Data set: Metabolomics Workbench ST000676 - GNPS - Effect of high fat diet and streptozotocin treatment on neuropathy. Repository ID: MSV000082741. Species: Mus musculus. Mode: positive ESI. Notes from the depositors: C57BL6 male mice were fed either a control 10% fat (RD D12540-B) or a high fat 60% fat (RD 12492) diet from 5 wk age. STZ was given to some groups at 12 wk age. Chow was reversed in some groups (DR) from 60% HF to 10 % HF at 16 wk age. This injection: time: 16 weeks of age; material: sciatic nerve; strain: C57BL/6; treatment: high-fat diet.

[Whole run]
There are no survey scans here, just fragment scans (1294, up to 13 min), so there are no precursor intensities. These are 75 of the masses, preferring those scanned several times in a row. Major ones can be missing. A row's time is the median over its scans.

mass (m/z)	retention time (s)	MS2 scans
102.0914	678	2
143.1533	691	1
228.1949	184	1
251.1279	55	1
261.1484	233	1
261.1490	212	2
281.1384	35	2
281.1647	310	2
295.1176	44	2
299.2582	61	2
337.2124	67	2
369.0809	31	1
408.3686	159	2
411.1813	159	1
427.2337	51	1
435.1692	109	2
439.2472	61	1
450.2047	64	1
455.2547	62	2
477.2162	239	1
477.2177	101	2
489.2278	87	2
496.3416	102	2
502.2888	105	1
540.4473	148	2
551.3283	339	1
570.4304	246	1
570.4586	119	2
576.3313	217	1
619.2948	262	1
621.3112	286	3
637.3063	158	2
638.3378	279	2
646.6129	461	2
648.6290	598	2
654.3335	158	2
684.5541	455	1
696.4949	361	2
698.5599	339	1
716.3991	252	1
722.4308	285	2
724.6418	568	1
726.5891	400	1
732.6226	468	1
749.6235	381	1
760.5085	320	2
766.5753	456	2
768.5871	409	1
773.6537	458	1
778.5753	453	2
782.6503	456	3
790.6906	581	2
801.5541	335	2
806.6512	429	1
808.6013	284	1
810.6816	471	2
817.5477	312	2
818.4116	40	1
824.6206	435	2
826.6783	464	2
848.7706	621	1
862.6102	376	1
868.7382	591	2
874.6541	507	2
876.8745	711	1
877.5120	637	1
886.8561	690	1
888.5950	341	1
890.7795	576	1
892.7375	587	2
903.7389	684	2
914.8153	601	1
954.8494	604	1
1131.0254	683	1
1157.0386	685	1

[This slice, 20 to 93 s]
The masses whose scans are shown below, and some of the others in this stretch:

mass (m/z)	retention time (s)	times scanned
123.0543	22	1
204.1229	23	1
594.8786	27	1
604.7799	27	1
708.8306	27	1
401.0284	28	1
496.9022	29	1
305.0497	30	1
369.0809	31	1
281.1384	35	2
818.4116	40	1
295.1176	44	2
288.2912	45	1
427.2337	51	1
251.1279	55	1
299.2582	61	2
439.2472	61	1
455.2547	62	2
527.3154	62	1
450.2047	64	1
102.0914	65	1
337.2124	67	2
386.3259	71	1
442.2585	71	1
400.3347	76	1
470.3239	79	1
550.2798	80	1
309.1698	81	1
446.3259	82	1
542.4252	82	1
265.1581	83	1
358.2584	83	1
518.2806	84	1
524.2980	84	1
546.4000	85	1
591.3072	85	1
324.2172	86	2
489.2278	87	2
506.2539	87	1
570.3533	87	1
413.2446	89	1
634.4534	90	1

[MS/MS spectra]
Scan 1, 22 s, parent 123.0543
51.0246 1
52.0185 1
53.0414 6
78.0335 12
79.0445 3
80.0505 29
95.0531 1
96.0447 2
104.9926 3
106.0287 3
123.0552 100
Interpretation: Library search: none. No formula scored well. Losses from the precursor: CH3NO to 78.0335. By mass alone: 96.0447 C5H6NO+, 78.0335 C5H4N+.

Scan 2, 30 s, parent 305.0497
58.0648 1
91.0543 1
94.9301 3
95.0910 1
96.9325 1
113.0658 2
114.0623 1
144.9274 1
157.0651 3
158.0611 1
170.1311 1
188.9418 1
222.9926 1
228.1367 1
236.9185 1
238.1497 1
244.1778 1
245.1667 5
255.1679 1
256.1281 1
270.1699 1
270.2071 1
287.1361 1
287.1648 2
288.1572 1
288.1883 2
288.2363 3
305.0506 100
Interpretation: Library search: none. No formula scored well. By mass alone: 91.0543 C7H7+, 58.0648 C3H8N+.

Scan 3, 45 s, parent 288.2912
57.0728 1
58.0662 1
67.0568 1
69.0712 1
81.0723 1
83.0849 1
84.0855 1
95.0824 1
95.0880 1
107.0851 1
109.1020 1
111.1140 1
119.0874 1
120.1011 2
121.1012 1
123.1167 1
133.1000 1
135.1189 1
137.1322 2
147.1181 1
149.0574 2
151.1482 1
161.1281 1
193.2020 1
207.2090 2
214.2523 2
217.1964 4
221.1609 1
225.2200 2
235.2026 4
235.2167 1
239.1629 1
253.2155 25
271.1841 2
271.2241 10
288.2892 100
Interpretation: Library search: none. No formula scored well.

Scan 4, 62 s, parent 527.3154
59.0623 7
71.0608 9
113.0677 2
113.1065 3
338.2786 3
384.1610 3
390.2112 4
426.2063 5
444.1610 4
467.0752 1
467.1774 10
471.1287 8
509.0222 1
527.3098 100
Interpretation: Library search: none. No formula scored well. By mass alone: 113.1065 C6H13N2+, 71.0608 C3H7N2+.

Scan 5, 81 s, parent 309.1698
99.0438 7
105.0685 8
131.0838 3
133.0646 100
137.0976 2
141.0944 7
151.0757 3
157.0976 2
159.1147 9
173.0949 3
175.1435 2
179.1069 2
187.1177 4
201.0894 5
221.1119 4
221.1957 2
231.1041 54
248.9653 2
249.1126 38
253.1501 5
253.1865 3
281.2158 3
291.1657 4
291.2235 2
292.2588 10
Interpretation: Ion formula probably C17H25O5+. This scan alone may not settle the call. Estimated probability 0.67.

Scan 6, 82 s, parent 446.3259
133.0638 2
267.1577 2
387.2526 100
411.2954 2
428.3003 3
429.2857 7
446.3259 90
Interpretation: Likely the lipid CAR 18:2 (C25H45NO4, [M+Na]+). Estimated probability 0.72.

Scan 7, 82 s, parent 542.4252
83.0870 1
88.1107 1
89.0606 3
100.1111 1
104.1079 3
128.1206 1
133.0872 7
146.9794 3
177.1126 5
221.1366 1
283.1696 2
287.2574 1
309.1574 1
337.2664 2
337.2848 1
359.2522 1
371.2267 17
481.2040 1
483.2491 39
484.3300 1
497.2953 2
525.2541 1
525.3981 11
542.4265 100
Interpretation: Ion formula C27H60NO9+; adduct and structure open.

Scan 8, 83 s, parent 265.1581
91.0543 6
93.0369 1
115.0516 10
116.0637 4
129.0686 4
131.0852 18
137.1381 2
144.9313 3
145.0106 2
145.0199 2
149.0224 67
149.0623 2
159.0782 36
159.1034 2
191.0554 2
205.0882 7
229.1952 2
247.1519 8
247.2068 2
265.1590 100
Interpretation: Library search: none. No formula scored well. By mass alone: 131.0852 C10H11+, 91.0543 C7H7+.

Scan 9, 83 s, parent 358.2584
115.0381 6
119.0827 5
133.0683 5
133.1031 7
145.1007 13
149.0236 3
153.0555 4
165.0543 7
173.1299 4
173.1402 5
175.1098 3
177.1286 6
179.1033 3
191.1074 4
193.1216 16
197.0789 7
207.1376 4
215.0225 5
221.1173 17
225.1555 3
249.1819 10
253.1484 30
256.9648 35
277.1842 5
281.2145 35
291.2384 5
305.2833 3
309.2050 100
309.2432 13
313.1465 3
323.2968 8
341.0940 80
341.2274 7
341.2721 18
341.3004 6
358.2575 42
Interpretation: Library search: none. No formula scored well. By mass alone: 145.1007 C11H13+, 115.0381 C5H7O3+.

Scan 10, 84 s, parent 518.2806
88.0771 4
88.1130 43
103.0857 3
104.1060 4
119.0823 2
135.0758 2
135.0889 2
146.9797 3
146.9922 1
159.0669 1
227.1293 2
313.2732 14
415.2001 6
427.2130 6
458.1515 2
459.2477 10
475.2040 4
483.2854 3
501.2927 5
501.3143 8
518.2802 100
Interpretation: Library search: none. No formula scored well. By mass alone: 104.1060 C5H14NO+, 103.0857 C4H11N2O+, 88.1130 C5H14N+.

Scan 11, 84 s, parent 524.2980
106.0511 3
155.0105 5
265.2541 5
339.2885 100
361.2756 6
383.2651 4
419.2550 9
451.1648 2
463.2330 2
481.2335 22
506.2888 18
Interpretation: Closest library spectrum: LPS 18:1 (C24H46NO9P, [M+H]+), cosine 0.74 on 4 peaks; too weak to name it. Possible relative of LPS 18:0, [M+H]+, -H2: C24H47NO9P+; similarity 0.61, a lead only. Ranked ion formulas (unconfirmed): C24H47NO9P+ 0.89. Top candidate: [M+H]+ of C24H46NO9P. If C24H47NO9P+: fragment formulas: 506.2888 C24H45NO8P+, 419.2550 C21H40O6P+, 361.2756 C23H37O3+, 339.2885 C21H39O3+, 265.2541 C18H33O+, 155.0105 C3H8O5P+. Losses from the precursor: H2O to 506.2888.

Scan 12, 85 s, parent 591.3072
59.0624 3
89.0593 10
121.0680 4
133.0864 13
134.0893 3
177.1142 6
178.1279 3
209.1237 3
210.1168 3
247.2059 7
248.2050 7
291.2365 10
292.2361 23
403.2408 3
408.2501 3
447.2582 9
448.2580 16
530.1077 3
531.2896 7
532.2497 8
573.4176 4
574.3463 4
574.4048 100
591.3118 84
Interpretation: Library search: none. No formula scored well. By mass alone: 133.0864 C6H13O3+, 89.0593 C4H9O2+.

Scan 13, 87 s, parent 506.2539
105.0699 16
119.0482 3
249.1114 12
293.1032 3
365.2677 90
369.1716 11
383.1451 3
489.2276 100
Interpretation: Fragment formulas: 489.2276 C30H33O6+, 249.1114 C14H17O4+, 105.0699 C8H9+. Ion formula probably C30H36NO6+. Estimated probability 0.57.

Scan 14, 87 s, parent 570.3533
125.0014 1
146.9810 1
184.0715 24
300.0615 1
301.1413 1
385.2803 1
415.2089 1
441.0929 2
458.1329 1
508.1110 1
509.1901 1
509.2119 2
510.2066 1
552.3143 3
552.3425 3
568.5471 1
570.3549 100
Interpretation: Ion formula C30H53NO7P+; adduct and structure open. This scan alone may not settle the call.

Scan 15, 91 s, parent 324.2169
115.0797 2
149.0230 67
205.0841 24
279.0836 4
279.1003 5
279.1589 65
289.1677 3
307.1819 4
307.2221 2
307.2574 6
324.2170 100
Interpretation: Ion formula C18H30NO4+; adduct and structure open. This scan alone may not settle the call. Estimated probability 0.96.

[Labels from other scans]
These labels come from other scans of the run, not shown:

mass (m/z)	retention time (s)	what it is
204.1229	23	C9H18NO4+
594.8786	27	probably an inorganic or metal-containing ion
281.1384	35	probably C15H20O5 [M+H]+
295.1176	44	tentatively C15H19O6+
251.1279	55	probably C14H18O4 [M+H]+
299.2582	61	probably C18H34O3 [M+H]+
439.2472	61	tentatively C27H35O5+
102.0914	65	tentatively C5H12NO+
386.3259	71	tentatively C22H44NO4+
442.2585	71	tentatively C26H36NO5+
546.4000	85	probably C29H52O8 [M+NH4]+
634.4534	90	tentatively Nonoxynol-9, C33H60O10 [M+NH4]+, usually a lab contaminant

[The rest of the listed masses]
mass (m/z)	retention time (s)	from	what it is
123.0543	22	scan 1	not assigned
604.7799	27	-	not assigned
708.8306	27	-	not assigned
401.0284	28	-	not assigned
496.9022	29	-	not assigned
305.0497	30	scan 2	not assigned
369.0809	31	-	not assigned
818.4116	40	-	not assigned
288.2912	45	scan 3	not assigned
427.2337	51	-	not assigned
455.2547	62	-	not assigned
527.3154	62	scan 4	not assigned
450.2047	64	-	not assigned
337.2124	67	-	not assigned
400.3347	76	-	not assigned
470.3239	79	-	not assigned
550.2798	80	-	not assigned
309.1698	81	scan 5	tentatively C17H25O5+
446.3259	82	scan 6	likely CAR 18:2, C25H45NO4 [M+Na]+
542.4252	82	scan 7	probably C27H60NO9+
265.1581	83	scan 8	not assigned
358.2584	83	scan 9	not assigned
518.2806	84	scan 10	not assigned
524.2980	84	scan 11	not assigned
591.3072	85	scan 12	not assigned
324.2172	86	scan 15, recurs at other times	probably C18H30NO4+ (perhaps background, or a peak's tail)
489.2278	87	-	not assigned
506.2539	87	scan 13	tentatively C30H36NO6+
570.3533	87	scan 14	probably C30H53NO7P+
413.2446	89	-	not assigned